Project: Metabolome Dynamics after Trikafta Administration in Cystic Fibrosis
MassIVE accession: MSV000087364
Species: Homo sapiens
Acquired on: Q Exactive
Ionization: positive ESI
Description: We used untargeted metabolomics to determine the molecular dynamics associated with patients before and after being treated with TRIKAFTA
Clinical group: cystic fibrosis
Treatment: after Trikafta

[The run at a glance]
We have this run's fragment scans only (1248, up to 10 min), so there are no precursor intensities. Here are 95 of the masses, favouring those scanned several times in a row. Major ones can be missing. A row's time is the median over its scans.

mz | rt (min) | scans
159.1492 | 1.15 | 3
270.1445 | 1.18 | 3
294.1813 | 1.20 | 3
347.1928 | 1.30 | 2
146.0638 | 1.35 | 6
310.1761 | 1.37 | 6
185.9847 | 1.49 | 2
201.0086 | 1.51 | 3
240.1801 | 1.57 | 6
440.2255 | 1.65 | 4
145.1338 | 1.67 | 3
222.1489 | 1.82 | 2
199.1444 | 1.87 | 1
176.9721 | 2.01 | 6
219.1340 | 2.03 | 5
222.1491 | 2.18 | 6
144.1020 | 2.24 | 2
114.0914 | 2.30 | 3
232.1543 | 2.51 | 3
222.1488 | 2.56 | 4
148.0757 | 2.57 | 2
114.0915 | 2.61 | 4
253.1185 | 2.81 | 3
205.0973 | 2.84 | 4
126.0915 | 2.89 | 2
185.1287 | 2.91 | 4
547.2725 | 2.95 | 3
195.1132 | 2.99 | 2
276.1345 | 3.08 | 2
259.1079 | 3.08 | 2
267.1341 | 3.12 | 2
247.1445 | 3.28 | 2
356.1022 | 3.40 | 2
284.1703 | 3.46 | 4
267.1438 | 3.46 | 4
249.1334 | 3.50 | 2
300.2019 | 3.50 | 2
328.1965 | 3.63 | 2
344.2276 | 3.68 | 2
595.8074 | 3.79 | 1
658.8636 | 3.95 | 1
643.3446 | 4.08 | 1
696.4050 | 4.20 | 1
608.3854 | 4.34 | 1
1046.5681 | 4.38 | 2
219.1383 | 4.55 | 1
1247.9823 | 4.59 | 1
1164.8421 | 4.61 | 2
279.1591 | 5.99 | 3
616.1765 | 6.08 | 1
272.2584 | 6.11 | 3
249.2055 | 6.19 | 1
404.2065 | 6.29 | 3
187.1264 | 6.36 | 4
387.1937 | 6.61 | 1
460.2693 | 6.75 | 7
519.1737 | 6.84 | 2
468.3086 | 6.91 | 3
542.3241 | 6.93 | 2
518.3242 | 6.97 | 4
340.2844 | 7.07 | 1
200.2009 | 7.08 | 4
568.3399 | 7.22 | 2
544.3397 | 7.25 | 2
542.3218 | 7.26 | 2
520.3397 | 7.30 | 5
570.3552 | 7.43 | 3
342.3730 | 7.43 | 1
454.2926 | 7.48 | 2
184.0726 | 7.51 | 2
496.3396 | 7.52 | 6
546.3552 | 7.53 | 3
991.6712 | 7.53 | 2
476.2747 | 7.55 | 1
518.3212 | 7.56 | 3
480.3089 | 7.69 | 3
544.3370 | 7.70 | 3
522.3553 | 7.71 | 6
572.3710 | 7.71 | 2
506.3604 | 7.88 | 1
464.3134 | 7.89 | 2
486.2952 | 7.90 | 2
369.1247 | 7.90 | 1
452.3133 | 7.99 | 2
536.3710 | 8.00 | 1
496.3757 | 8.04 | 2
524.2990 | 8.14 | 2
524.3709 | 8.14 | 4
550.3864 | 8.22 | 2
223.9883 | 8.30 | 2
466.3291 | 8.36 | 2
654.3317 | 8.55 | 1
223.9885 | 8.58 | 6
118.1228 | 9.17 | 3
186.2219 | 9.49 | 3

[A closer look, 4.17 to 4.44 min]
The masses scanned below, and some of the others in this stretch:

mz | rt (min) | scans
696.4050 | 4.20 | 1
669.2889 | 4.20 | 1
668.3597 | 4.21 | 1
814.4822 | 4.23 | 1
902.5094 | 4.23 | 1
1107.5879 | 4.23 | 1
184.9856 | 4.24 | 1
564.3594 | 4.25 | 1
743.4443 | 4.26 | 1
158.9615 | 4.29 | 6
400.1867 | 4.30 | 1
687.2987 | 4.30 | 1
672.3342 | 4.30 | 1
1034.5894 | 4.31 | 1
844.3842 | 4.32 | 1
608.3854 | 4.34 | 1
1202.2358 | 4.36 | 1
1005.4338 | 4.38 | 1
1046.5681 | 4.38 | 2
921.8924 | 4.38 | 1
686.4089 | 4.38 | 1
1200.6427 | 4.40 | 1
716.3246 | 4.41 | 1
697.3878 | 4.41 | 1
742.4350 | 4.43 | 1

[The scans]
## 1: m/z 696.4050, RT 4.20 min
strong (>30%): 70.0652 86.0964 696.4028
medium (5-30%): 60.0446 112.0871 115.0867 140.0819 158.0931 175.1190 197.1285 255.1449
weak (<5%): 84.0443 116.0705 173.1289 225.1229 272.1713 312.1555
The ion is C31H54N9O9+. Estimated probability 0.99. Likely class: Polypeptides.
Peak assignments:
- 60.0446 C2H6NO+
- 70.0652 C4H8N+
- 84.0443 C4H6NO+
- 86.0964 C5H12N+
- 112.0871 C5H10N3+
- 115.0867 C5H11N2O+
- 116.0705 C5H10NO2+
- 140.0819 C6H10N3O+
- 158.0931 C6H12N3O2+
- 175.1190 C6H15N4O2+
- 197.1285 C10H17N2O2+
- 225.1229 C11H17N2O3+
- 255.1449 C11H19N4O3+
- 272.1713 C11H22N5O3+
- 696.4028 C31H54N9O9+ precursor

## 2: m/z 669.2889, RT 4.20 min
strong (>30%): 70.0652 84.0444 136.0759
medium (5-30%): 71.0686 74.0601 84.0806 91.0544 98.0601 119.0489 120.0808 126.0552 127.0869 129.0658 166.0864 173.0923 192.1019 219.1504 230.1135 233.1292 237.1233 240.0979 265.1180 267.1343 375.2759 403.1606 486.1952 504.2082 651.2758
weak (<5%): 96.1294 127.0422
C32H41N6O10+; most likely C32H40N6O10 as [M+H]+. No structure assigned. Estimated probability 0.93.
Structure candidates for C32H40N6O10 [M+H]+, most likely first:
- 17% CC(O)C(NC(=O)C(Cc1ccc(O)cc1)NC(=O)C(CCC(N)=O)NC(=O)C1CCC(=O)N1)C(=O)NC(Cc1ccccc1)C(=O)O (in silico)
- 3% NC(=O)CCC(NC(=O)C1CCC(=O)N1)C(=O)NC(Cc1ccc(O)cc1)C(=O)NC(CCO)C(=O)NC(Cc1ccccc1)C(=O)O (in silico)
- 80% other
Peak assignments:
- 70.0652 C4H8N+
- 74.0601 C3H8NO+
- 84.0444 C4H6NO+
- 84.0806 C5H10N+
- 91.0544 C7H7+
- 98.0601 C5H8NO+
- 119.0489 C8H7O+
- 120.0808 C8H10N+
- 126.0552 C6H8NO2+
- 127.0869 C6H11N2O+
- 129.0658 C5H9N2O2+
- 136.0759 C8H10NO+
- 166.0864 C9H12NO2+
- 173.0923 C7H13N2O3+
- 192.1019 C11H14NO2+
- 230.1135 C9H16N3O4+
- 233.1292 C13H17N2O2+
- 237.1233 C12H17N2O3+
- 240.0979 C10H14N3O4+
- 265.1180 C13H17N2O4+
- 375.2759 C21H35N4O2+
- 504.2082 C23H30N5O8+
- 651.2758 C32H39N6O9+ loss of H2O

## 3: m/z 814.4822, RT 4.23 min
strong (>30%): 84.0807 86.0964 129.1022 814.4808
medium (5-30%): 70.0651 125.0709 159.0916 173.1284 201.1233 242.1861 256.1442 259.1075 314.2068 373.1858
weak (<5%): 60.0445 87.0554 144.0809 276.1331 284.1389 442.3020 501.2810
Fragments with one fitting formula: 173.1284 C8H17N2O2+, 159.0916 C10H11N2+, 129.1022 C6H13N2O+, 125.0709 C6H9N2O+, 86.0964 C5H12N+, 84.0807 C5H10N+, 70.0651 C4H8N+. Possible markers: 86.0964 (leucine or isoleucine immonium), 84.0807 (lysine or pipecolate immonium), 70.0651 (proline immonium). No confident formula. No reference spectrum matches.

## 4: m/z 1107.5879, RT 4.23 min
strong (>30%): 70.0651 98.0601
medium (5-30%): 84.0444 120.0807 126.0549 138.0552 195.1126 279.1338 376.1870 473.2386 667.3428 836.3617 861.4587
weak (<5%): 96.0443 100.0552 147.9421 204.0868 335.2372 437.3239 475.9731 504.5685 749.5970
Fragments with one fitting formula: 138.0552 C7H8NO2+, 126.0549 C6H8NO2+, 120.0807 C8H10N+, 98.0601 C5H8NO+, 84.0444 C4H6NO+, 70.0651 C4H8N+. Possible markers: 70.0651 (proline immonium). No confident formula. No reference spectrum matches.

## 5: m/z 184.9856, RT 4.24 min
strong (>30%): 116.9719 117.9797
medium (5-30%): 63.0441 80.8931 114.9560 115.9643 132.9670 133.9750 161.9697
Likely inorganic or metal-containing ion. Estimated probability 0.80.

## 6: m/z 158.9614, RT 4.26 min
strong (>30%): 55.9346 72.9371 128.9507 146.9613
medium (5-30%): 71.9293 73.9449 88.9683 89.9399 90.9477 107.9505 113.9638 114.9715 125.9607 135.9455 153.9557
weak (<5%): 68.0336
Likely salt cluster ion. Estimated probability 0.80.

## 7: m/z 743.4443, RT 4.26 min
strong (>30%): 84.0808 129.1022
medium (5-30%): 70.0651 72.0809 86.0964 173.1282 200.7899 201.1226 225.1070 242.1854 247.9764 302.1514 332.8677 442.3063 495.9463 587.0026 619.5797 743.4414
Fragments with one fitting formula: 173.1282 C8H17N2O2+, 129.1022 C6H13N2O+, 86.0964 C5H12N+, 84.0808 C5H10N+, 72.0809 C4H10N+, 70.0651 C4H8N+. Possible markers: 86.0964 (leucine or isoleucine immonium), 84.0808 (lysine or pipecolate immonium), 70.0651 (proline immonium). No confident formula. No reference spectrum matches.

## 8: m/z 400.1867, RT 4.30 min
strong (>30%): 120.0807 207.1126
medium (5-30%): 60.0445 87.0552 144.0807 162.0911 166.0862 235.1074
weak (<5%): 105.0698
Likely Ser-Phe-Phe, NC(CO)C(=O)NC(Cc1ccccc1)C(=O)NC(Cc1ccccc1)C(=O)O or a close isomer (C21H25N3O5, [M+H]+). Estimated probability 0.78.
Peak assignments:
- 60.0445 C2H6NO+
- 87.0552 C3H7N2O+
- 120.0807 C8H10N+
- 144.0807 C10H10N+
- 162.0911 C10H12NO+
- 166.0862 C9H12NO2+
- 207.1126 C11H15N2O2+
- 235.1074 C12H15N2O3+

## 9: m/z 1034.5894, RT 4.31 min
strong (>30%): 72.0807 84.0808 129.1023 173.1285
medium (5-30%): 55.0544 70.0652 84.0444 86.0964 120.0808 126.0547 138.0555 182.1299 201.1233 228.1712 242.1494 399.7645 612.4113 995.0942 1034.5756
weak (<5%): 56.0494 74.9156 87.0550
Fragments with one fitting formula: 173.1285 C8H17N2O2+, 129.1023 C6H13N2O+, 126.0547 C6H8NO2+, 120.0808 C8H10N+, 86.0964 C5H12N+, 84.0808 C5H10N+, 84.0444 C4H6NO+, 72.0807 C4H10N+, 70.0652 C4H8N+, 55.0544 C4H7+. Possible markers: 86.0964 (leucine or isoleucine immonium), 84.0808 (lysine or pipecolate immonium), 70.0652 (proline immonium). No confident formula. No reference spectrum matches.

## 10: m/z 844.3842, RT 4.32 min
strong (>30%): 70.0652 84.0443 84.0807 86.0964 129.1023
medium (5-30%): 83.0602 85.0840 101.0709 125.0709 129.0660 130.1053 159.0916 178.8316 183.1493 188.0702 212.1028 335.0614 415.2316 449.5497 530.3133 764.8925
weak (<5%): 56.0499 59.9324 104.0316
Fragments with one fitting formula: 159.0916 C10H11N2+, 129.1023 C6H13N2O+, 129.0660 C5H9N2O2+, 125.0709 C6H9N2O+, 101.0709 C4H9N2O+, 86.0964 C5H12N+, 84.0807 C5H10N+, 84.0443 C4H6NO+, 83.0602 C4H7N2+, 70.0652 C4H8N+. Possible markers: 86.0964 (leucine or isoleucine immonium), 84.0807 (lysine or pipecolate immonium), 84.0443 (glutamate or glutamine fragment). No confident formula. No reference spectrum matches.

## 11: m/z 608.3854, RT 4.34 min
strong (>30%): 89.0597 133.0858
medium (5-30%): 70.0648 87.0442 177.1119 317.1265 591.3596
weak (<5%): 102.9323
The ion is C26H58NO14+. Estimated probability 0.99.
Peak assignments:
- 87.0442 C4H7O2+
- 89.0597 C4H9O2+
- 133.0858 C6H13O3+
- 177.1119 C8H17O4+
- 591.3596 C26H55O14+ loss of NH3

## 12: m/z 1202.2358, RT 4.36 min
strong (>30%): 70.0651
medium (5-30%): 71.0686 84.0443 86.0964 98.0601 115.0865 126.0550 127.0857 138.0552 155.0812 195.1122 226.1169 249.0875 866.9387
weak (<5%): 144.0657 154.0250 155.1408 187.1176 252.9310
Fragments with one fitting formula: 155.0812 C7H11N2O2+, 138.0552 C7H8NO2+, 126.0550 C6H8NO2+, 115.0865 C5H11N2O+, 98.0601 C5H8NO+, 86.0964 C5H12N+, 84.0443 C4H6NO+, 70.0651 C4H8N+. Possible markers: 70.0651 (proline immonium). No confident formula. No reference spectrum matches.

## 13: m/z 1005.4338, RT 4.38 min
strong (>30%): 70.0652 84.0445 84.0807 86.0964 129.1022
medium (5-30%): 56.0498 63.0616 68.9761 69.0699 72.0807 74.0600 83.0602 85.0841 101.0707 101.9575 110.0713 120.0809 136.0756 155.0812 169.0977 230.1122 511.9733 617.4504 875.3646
Fragments with one fitting formula: 169.0977 C8H13N2O2+, 155.0812 C7H11N2O2+, 136.0756 C8H10NO+, 129.1022 C6H13N2O+, 120.0809 C8H10N+, 110.0713 C5H8N3+, 101.0707 C4H9N2O+, 86.0964 C5H12N+, 84.0807 C5H10N+, 84.0445 C4H6NO+, 83.0602 C4H7N2+, 74.0600 C3H8NO+, 72.0807 C4H10N+, 70.0652 C4H8N+, 69.0699 C5H9+, 56.0498 C3H6N+. Possible markers: 136.0756 (tyrosine immonium), 86.0964 (leucine or isoleucine immonium), 84.0807 (lysine or pipecolate immonium). No confident formula. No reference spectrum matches.

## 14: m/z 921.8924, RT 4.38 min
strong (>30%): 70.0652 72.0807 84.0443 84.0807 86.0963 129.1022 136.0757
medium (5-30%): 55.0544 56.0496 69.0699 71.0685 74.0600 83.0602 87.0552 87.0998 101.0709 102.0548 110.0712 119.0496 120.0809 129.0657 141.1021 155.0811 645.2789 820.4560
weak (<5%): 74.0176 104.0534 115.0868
Fragments with one fitting formula: 155.0811 C7H11N2O2+, 141.1021 C7H13N2O+, 136.0757 C8H10NO+, 129.1022 C6H13N2O+, 129.0657 C5H9N2O2+, 120.0809 C8H10N+, 110.0712 C5H8N3+, 102.0548 C4H8NO2+, 101.0709 C4H9N2O+, 87.0552 C3H7N2O+, 86.0963 C5H12N+, 84.0807 C5H10N+, 84.0443 C4H6NO+, 83.0602 C4H7N2+, 74.0600 C3H8NO+, 72.0807 C4H10N+, 70.0652 C4H8N+, 69.0699 C5H9+, 56.0496 C3H6N+, 55.0544 C4H7+. Possible markers: 136.0757 (tyrosine immonium), 86.0963 (leucine or isoleucine immonium), 84.0807 (lysine or pipecolate immonium). No confident formula. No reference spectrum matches.

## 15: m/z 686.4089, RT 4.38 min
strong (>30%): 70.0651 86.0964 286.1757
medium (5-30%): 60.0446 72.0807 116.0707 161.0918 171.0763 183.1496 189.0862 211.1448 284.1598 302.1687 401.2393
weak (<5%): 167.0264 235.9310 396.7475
Best ion formula, uncertain: C31H56N7O10+. The call may need more than this one scan. Estimated probability 0.59.
Peak assignments:
- 60.0446 C2H6NO+
- 70.0651 C4H8N+
- 72.0807 C4H10N+
- 86.0964 C5H12N+
- 116.0707 C5H10NO2+
- 161.0918 C6H13N2O3+
- 171.0763 C7H11N2O3+
- 183.1496 C10H19N2O+
- 189.0862 C7H13N2O4+
- 211.1448 C11H19N2O2+
- 284.1598 C13H22N3O4+
- 286.1757 C13H24N3O4+
- 302.1687 C11H22N6O4+•

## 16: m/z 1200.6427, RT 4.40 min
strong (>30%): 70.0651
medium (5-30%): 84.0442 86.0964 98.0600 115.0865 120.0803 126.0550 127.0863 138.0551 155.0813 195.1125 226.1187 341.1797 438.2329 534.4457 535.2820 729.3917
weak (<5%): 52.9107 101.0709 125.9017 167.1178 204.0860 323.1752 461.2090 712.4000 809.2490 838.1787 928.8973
Best ion formula, uncertain: C59H86N13O14+. Estimated probability 0.53.
Peak assignments:
- 70.0651 C4H8N+
- 84.0442 C4H6NO+
- 86.0964 C5H12N+
- 98.0600 C5H8NO+
- 101.0709 C4H9N2O+
- 115.0865 C5H11N2O+
- 120.0803 C8H10N+
- 126.0550 C6H8NO2+
- 127.0863 C6H11N2O+
- 138.0551 C7H8NO2+
- 155.0813 C7H11N2O2+
- 167.1178 C9H15N2O+
- 195.1125 C10H15N2O2+
- 204.0860 C8H14NO5+
- 226.1187 C10H16N3O3+
- 323.1752 C20H23N2O2+
- 438.2329 C19H36NO10+
- 809.2490 C34H37N10O14+

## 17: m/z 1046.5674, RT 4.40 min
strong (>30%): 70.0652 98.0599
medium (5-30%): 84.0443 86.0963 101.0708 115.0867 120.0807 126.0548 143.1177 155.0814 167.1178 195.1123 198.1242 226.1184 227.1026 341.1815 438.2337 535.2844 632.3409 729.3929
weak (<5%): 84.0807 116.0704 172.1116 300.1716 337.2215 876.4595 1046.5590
Fragments with one fitting formula: 167.1178 C9H15N2O+, 155.0814 C7H11N2O2+, 143.1177 C7H15N2O+, 126.0548 C6H8NO2+, 120.0807 C8H10N+, 115.0867 C5H11N2O+, 101.0708 C4H9N2O+, 98.0599 C5H8NO+, 86.0963 C5H12N+, 84.0443 C4H6NO+, 70.0652 C4H8N+. Possible markers: 120.0807 (phenylalanine immonium), 70.0652 (proline immonium). No confident formula. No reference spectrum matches.

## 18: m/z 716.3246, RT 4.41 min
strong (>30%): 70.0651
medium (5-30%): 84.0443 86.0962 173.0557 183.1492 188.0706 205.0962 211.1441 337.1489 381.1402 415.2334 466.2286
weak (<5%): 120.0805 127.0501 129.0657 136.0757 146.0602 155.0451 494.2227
Fragments with one fitting formula: 173.0557 C6H9N2O4+, 86.0962 C5H12N+, 84.0443 C4H6NO+, 70.0651 C4H8N+. Possible markers: 84.0443 (glutamate or glutamine fragment), 70.0651 (proline immonium). No confident formula. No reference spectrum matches.

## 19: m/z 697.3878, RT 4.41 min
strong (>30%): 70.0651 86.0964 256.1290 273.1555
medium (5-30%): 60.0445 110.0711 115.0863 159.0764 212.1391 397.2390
Fragments with one fitting formula: 159.0764 C6H11N2O3+, 115.0863 C5H11N2O+, 110.0711 C5H8N3+, 86.0964 C5H12N+, 70.0651 C4H8N+, 60.0445 C2H6NO+. Possible markers: 86.0964 (leucine or isoleucine immonium), 70.0651 (proline immonium). No confident formula. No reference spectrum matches.

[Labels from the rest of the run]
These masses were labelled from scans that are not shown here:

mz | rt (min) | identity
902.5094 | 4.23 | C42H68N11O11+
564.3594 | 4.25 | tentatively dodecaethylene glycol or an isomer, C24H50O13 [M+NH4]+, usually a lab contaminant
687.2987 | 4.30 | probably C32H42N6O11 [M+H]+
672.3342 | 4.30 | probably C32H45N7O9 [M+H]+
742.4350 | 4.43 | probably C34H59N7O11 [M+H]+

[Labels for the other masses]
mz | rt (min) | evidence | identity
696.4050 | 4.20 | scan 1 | C31H54N9O9+
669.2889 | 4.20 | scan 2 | probably C32H40N6O10 [M+H]+
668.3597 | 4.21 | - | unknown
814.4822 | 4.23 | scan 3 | unknown
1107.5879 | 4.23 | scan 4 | unknown
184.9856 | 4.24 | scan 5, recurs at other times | probably an inorganic or metal-containing ion (perhaps background, or a peak's tail)
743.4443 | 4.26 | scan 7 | unknown
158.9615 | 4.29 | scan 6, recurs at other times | probably a salt cluster ion (perhaps background, or a peak's tail)
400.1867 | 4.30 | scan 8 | likely Ser-Phe-Phe or an isomer, C21H25N3O5 [M+H]+
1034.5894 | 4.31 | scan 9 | unknown
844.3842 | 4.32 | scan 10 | unknown
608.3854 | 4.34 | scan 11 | C26H58NO14+
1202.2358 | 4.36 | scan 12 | unknown
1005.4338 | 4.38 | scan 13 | unknown
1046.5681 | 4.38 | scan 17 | unknown
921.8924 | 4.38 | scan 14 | unknown
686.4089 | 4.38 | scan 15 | tentatively C31H56N7O10+
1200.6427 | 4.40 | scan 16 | tentatively C59H86N13O14+
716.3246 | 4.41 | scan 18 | unknown
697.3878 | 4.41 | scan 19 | unknown